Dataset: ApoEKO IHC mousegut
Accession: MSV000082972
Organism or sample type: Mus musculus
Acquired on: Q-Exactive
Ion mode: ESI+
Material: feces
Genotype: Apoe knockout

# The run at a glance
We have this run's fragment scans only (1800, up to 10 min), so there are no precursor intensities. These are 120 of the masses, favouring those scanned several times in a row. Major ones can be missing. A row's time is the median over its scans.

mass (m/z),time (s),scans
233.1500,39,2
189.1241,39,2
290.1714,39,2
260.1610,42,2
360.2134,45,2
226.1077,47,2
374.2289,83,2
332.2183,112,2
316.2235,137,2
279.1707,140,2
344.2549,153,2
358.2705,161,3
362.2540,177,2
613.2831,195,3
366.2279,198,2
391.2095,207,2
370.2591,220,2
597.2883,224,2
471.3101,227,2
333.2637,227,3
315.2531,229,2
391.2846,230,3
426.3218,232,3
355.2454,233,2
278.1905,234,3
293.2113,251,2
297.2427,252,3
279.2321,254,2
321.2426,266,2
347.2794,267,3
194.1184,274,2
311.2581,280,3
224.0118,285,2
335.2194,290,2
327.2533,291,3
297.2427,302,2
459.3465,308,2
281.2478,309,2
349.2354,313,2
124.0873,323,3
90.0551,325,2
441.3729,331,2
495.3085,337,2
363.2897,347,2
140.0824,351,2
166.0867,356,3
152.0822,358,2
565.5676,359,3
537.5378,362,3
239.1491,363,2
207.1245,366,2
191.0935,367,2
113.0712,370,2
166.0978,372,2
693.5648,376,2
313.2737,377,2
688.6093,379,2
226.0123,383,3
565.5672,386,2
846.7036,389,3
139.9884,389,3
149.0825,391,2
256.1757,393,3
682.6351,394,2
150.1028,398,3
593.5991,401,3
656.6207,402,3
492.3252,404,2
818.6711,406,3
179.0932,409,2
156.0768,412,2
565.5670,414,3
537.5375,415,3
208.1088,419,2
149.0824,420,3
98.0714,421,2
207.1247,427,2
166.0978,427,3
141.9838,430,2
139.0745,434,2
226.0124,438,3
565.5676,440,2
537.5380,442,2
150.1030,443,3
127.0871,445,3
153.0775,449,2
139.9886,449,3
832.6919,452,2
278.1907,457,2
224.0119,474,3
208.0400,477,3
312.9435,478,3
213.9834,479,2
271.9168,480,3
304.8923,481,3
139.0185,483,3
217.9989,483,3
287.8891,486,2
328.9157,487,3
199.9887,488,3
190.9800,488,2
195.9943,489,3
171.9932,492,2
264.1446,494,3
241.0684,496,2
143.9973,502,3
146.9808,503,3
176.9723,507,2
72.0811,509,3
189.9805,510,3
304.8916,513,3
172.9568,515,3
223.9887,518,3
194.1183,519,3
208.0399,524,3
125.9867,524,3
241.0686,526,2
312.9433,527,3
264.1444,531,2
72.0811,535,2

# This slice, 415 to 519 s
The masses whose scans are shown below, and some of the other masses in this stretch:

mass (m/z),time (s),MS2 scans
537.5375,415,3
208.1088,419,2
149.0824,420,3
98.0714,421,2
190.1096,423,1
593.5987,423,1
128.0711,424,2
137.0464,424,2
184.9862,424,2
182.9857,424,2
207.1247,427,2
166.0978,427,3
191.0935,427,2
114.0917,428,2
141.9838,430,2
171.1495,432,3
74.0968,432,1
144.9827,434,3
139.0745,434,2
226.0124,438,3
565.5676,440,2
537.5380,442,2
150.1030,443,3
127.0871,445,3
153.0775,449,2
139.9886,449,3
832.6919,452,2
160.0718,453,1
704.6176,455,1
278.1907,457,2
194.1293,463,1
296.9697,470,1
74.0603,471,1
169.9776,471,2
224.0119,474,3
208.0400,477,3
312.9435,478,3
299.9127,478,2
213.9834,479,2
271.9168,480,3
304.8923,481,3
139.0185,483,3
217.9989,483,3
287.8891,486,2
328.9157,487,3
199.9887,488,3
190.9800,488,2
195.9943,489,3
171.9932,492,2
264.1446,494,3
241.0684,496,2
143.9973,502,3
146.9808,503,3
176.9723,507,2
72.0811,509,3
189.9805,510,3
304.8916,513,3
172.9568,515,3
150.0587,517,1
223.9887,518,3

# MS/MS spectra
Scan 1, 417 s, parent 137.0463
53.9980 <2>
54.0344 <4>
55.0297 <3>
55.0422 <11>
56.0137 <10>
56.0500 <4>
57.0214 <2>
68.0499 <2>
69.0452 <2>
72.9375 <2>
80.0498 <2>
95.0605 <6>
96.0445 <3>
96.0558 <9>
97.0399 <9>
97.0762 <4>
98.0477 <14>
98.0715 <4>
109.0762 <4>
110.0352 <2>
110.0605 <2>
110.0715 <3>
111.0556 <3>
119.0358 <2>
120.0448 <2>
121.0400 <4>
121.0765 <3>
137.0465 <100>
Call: Likely formula C5H4N4O ([M+H]+, ion C5H5N4O+).

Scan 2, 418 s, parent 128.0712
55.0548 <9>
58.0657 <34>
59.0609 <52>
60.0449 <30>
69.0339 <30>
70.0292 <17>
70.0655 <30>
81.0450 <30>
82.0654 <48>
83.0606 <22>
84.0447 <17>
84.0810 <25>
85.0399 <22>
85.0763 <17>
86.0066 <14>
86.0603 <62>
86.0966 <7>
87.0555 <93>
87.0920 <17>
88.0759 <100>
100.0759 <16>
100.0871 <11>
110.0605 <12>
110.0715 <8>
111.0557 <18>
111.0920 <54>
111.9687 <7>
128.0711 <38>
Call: Ion formula probably C6H10NO2+. Confidence 0.76.
Assigned peaks: m/z 55.0548 C4H7+ loss of C2H3NO2; m/z 58.0657 C3H8N+ loss of C3H2O2; m/z 60.0449 C2H6NO+ loss of C4H4O; m/z 69.0339 C4H5O+ loss of C2H5NO; m/z 70.0292 C3H4NO+ loss of C3H6O; m/z 70.0655 C4H8N+ loss of C2H2O2; m/z 82.0654 C5H8N+ loss of CH2O2; m/z 84.0447 C4H6NO+ loss of C2H4O; m/z 84.0810 C5H10N+ loss of CO2; m/z 86.0603 C4H8NO+ loss of C2H2O; m/z 100.0759 C5H10NO+ loss of CO; m/z 110.0605 C6H8NO+ loss of H2O; m/z 128.0711 C6H10NO2+ precursor

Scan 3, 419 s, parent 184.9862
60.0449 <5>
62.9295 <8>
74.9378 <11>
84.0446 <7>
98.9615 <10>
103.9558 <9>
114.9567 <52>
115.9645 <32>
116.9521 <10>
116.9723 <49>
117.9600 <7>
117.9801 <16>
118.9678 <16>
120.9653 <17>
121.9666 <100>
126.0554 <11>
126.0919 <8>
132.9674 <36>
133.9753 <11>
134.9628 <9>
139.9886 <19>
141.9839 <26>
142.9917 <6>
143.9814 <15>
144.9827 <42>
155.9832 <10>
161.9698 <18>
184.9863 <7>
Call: Likely inorganic or metal-containing ion. Confidence 0.80.

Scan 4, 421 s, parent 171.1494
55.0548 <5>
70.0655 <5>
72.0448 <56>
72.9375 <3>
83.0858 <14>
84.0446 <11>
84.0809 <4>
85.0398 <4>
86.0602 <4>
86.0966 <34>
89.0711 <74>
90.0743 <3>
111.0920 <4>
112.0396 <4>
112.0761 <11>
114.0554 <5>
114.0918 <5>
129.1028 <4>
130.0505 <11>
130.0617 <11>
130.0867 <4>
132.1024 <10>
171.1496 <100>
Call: Likely formula C9H18N2O ([M+H]+, ion C9H19N2O+). Confidence 0.89.
Assigned peaks: m/z 55.0548 C4H7+; m/z 70.0655 C4H8N+; m/z 72.0448 C3H6NO+ loss of C6H13N; m/z 83.0858 C6H11+ loss of C3H8N2O; m/z 84.0446 C4H6NO+ loss of C5H13N; m/z 84.0809 C5H10N+ loss of C4H9NO; m/z 85.0398 C3H5N2O+ loss of C6H14; m/z 86.0602 C4H8NO+ loss of C5H11N; m/z 86.0966 C5H12N+ loss of C4H7NO; m/z 89.0711 C3H9N2O+ loss of C6H10; m/z 111.0920 C6H11N2+ loss of C3H8O; m/z 112.0761 C6H10NO+ loss of C3H9N; m/z 114.0918 C6H12NO+ loss of C3H7N; m/z 129.1028 C6H13N2O+ loss of C3H6; m/z 171.1496 C9H19N2O+ precursor
Structure candidates for C9H18N2O [M+H]+, most likely first: 3-Cyclohexyl-1,1-dimethylurea, CN(C)C(=O)NC1CCCCC1 (0.45); not listed (0.55)

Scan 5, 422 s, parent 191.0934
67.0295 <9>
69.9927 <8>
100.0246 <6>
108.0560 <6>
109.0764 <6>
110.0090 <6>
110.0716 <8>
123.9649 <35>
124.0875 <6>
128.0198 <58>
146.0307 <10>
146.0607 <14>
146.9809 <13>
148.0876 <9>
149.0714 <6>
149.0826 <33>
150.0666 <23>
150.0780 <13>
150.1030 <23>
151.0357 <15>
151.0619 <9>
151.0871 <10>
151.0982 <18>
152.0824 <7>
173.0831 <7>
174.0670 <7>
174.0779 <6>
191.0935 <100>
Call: Ion formula probably C9H11N4O+. The call may need more than this one scan.

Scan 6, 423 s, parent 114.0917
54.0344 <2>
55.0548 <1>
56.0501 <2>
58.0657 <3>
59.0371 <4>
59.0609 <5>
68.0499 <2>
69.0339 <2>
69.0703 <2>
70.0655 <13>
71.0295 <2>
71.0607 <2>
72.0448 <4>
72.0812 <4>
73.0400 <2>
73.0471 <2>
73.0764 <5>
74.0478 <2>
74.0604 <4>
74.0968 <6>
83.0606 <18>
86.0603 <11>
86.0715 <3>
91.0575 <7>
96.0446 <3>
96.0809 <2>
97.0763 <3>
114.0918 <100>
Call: Likely formula C6H11NO ([M+H]+, ion C6H12NO+). Confidence 0.75.
Assigned peaks: m/z 54.0344 C3H4N+ loss of C3H8O; m/z 55.0548 C4H7+ loss of C2H5NO; m/z 56.0501 C3H6N+ loss of C3H6O; m/z 58.0657 C3H8N+ loss of C3H4O; m/z 68.0499 C4H6N+ loss of C2H6O; m/z 69.0339 C4H5O+ loss of C2H7N; m/z 69.0703 C5H9+ loss of CH3NO; m/z 70.0655 C4H8N+ loss of C2H4O; m/z 72.0448 C3H6NO+ loss of C3H6; m/z 72.0812 C4H10N+ loss of C2H2O; m/z 74.0604 C3H8NO+ loss of C3H4; m/z 86.0603 C4H8NO+ loss of C2H4; m/z 96.0809 C6H10N+ loss of H2O; m/z 114.0918 C6H12NO+ precursor
Structure candidates for C6H11NO [M+H]+, most likely first: Caprolactam, OC1=NCCCCC1 (0.48); 3-iminohexan-2-one, CCCC(=N)C(C)=O (0.06); not listed (0.46)

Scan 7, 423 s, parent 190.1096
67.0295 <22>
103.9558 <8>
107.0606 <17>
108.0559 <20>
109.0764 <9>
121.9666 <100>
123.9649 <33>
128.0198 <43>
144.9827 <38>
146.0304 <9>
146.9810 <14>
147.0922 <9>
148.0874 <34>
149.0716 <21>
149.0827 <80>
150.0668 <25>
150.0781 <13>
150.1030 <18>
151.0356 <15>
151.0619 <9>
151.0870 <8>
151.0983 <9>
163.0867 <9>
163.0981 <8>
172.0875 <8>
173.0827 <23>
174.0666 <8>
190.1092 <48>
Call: Ion formula probably C9H12N5+.

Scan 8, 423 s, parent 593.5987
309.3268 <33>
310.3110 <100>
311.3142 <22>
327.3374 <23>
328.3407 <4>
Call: [M+H]+ of C38H76N2O2; probably CCCCCCCCCCCCCCCCCC(=O)NCCNC(=O)CCCCCCCCCCCCCCCCC or a near isomer. Confidence 0.75.
Assigned peaks: m/z 309.3268 C20H41N2+; m/z 310.3110 C20H40NO+; m/z 327.3374 C20H43N2O+

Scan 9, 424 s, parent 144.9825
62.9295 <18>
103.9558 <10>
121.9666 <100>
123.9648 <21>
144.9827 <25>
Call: Likely inorganic or metal-containing ion. Confidence 0.80.

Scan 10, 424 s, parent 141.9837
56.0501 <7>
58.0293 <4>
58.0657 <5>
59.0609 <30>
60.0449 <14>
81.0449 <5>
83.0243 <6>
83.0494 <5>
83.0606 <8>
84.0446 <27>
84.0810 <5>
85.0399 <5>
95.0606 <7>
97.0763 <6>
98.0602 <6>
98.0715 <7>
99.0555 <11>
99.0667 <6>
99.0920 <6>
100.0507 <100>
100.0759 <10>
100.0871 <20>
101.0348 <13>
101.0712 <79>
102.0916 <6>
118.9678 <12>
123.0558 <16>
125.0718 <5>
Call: No formula scored well. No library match.

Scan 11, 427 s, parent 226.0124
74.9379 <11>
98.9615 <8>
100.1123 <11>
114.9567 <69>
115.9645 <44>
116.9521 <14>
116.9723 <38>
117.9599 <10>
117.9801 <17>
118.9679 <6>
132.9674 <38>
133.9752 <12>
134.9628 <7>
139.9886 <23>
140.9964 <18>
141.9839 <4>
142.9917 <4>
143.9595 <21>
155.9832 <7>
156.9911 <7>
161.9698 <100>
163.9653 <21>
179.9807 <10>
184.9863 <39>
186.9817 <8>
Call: Likely inorganic or metal-containing ion. Confidence 0.80.

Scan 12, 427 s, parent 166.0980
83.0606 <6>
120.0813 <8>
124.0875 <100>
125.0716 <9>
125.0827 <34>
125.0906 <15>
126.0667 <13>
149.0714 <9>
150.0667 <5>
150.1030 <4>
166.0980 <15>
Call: Likely formula C8H11N3O ([M+H]+, ion C8H12N3O+). Confidence 0.88.
Assigned peaks: m/z 83.0606 C4H7N2+ loss of C4H5NO; m/z 124.0875 C6H10N3+ loss of C2H2O; m/z 125.0716 C6H9N2O+ loss of C2H3N; m/z 126.0667 C5H8N3O+ loss of C3H4; m/z 149.0714 C8H9N2O+ loss of NH3; m/z 150.0667 C7H8N3O+ loss of CH4; m/z 166.0980 C8H12N3O+ precursor
Structure candidates for C8H11N3O [M+H]+, most likely first: N-(2,5-dimethylpyrimidin-4-yl)acetamide, CC(=O)Nc1nc(C)ncc1C (in silico) (0.09); CC(=O)Nc1cnc(C)nc1C (in silico) (0.04); CC(=O)Nc1nc(C)cnc1C (in silico) (0.04); not listed (0.83)

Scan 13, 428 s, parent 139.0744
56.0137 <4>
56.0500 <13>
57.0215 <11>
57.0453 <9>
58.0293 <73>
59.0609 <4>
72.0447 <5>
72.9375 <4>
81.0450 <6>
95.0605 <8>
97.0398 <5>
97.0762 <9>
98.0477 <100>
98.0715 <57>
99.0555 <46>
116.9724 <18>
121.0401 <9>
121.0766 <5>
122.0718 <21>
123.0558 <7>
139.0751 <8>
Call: Fragments with one fitting formula: 123.0558 C6H7N2O+, 122.0718 C6H8N3+, 99.0555 C4H7N2O+, 98.0715 C4H8N3+, 97.0762 C5H9N2+, 95.0605 C5H7N2+, 81.0450 C4H5N2+, 72.0447 C3H6NO+. No formula scored well. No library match.

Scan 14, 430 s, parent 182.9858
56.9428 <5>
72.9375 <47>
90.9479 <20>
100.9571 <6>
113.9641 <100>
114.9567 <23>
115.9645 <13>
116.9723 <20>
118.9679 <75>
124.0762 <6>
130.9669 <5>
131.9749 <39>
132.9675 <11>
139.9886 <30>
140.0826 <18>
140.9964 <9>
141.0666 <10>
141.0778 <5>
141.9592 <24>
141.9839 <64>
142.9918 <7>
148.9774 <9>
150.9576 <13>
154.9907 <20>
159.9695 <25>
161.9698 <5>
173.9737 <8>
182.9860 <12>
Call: Likely inorganic or metal-containing ion. Confidence 0.80.

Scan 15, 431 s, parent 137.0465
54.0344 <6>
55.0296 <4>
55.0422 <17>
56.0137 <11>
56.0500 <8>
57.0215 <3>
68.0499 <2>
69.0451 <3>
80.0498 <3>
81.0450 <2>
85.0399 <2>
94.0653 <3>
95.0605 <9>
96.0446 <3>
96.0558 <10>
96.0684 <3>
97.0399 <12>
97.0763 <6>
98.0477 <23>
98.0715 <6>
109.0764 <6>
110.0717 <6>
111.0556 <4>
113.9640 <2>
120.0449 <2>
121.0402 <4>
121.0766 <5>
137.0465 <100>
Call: Likely formula C5H4N4O ([M+H]+, ion C5H5N4O+).

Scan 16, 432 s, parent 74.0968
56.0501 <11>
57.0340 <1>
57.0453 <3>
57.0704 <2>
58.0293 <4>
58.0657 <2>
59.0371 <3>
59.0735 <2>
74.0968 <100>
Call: Likely formula C4H11N ([M+H]+, ion C4H12N+).

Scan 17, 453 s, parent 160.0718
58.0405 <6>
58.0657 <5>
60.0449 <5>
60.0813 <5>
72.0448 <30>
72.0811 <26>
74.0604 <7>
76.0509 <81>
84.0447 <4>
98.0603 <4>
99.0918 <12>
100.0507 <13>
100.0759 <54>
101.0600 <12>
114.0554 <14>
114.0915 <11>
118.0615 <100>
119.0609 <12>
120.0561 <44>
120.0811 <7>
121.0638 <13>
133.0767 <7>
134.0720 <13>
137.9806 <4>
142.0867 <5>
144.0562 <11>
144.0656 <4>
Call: Likely formula C5H9N3O3 ([M+H]+, ion C5H10N3O3+). Confidence 0.73.
Assigned peaks: m/z 58.0657 C3H8N+; m/z 60.0449 C2H6NO+; m/z 60.0813 C3H10N+ loss of C2N2O3; m/z 72.0448 C3H6NO+ loss of C2H4N2O2; m/z 72.0811 C4H10N+ loss of CN2O3; m/z 74.0604 C3H8NO+ loss of C2H2N2O2; m/z 84.0447 C4H6NO+ loss of CH4N2O2; m/z 100.0507 C3H6N3O+ loss of C2H4O2; m/z 118.0615 C3H8N3O2+ loss of C2H2O

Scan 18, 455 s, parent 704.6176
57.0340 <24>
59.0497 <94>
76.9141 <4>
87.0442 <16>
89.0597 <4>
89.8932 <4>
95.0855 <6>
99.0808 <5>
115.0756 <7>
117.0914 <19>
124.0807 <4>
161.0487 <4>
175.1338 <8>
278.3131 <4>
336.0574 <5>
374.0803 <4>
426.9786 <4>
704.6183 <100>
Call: Probably Cer 42:1;O4, C42H83NO5, as [M+Na]+. Another ion of the same compound would help confirm this. Confidence 0.85.
Assigned peaks: m/z 57.0340 C3H5O+; m/z 59.0497 C3H7O+; m/z 87.0442 C4H7O2+; m/z 95.0855 C7H11+; m/z 99.0808 C6H11O+; m/z 115.0756 C6H11O2+; m/z 117.0914 C6H13O2+; m/z 175.1338 C9H19O3+; m/z 704.6183 C42H83NNaO5+ precursor

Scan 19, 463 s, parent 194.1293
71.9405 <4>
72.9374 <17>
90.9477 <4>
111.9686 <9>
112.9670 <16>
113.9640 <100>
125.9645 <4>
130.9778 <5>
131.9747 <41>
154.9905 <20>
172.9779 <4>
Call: Ion formula probably C10H16N3O+. This scan alone may not settle the call. Much of the strong signal is not assigned to this ion.

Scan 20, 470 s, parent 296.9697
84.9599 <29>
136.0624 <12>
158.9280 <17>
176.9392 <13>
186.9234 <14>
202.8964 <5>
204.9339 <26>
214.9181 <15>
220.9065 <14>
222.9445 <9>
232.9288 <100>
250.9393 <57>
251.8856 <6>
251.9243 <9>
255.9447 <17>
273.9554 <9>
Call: Likely inorganic or metal-containing ion. Confidence 0.80.

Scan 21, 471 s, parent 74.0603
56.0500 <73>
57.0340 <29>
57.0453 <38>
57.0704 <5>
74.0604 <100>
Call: Likely formula C3H7NO ([M+H]+, ion C3H8NO+). Confidence 0.94.
Assigned peaks: m/z 56.0500 C3H6N+ loss of H2O; m/z 57.0340 C3H5O+ loss of NH3; m/z 74.0604 C3H8NO+ precursor
Structure candidates for C3H7NO [M+H]+, most likely first: Aminoacetone, CC(=O)CN (0.42); Acetone oxime, CC(C)=NO (0.06); N-Methylacetamide, CNC(C)=O (0.03); 3-Aminopropanal, NCCC=O (0.03); not listed (0.46)

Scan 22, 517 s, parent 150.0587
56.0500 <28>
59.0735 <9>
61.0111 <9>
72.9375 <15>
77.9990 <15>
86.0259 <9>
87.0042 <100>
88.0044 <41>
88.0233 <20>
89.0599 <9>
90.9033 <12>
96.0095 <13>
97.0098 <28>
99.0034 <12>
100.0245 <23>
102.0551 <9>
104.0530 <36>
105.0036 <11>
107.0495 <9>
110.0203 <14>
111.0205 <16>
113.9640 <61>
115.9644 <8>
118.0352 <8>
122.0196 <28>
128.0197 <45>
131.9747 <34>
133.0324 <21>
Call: The ion is C5H12NO2S+. Much of the strong signal is not assigned to this ion.

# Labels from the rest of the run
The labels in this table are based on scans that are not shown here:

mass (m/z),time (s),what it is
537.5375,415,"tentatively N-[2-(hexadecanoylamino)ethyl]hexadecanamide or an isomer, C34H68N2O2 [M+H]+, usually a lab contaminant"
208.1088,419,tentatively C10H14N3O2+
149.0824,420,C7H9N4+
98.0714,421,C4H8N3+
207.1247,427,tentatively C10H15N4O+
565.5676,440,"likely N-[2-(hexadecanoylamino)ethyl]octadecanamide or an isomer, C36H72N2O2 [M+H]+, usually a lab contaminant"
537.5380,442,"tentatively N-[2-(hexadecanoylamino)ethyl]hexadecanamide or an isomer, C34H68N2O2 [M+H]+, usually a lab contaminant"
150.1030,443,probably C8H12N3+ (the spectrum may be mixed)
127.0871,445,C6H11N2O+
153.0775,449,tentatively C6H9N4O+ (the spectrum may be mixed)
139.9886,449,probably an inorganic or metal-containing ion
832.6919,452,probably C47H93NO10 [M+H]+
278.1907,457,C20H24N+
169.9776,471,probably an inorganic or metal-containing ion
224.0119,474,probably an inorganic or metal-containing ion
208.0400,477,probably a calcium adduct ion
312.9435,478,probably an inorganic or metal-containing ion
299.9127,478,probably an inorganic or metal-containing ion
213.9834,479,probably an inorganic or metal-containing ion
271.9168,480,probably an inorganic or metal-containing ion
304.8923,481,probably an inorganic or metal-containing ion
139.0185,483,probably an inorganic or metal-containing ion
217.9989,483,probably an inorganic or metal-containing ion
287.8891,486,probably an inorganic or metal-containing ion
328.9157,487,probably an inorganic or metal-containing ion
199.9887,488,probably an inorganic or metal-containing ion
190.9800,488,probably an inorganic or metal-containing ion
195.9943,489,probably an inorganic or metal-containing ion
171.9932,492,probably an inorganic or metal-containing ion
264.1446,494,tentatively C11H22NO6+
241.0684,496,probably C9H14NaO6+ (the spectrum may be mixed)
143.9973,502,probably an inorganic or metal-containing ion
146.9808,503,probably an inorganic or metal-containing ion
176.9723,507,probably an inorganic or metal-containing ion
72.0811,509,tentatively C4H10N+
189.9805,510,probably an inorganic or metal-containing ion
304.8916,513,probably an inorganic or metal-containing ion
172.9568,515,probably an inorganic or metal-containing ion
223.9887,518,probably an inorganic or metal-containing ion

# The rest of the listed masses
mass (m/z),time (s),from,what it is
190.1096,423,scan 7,tentatively C9H12N5+
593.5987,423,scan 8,"likely CCCCCCCCCCCCCCCCCC(=O)NCCNC(=O)CCCCCCCCCCCCCCCCC or an isomer, C38H76N2O2 [M+H]+, usually a lab contaminant"
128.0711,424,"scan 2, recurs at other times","tentatively C6H10NO2+ (perhaps background, or a peak's tail)"
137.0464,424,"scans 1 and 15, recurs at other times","probably C5H4N4O [M+H]+ (perhaps background, or a peak's tail)"
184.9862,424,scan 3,probably an inorganic or metal-containing ion
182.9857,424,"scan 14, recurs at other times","probably an inorganic or metal-containing ion (perhaps background, or a peak's tail)"
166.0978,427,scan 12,probably C8H11N3O [M+H]+
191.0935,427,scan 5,tentatively C9H11N4O+
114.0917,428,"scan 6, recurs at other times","probably C6H11NO [M+H]+ (perhaps background, or a peak's tail)"
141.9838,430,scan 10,unassigned
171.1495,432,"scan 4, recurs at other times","probably C9H18N2O [M+H]+ (perhaps background, or a peak's tail)"
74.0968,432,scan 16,probably C4H11N [M+H]+
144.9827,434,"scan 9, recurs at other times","probably an inorganic or metal-containing ion (perhaps background, or a peak's tail)"
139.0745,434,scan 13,unassigned
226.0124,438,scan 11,probably an inorganic or metal-containing ion
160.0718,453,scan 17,probably C5H9N3O3 [M+H]+
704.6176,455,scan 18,"likely Cer 42:1;O4, C42H83NO5 [M+Na]+"
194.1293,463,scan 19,tentatively C10H16N3O+ (the spectrum may be mixed)
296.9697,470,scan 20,probably an inorganic or metal-containing ion
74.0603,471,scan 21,probably C3H7NO [M+H]+
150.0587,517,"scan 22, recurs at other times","probably C5H12NO2S+ (the spectrum may be mixed) (perhaps background, or a peak's tail)"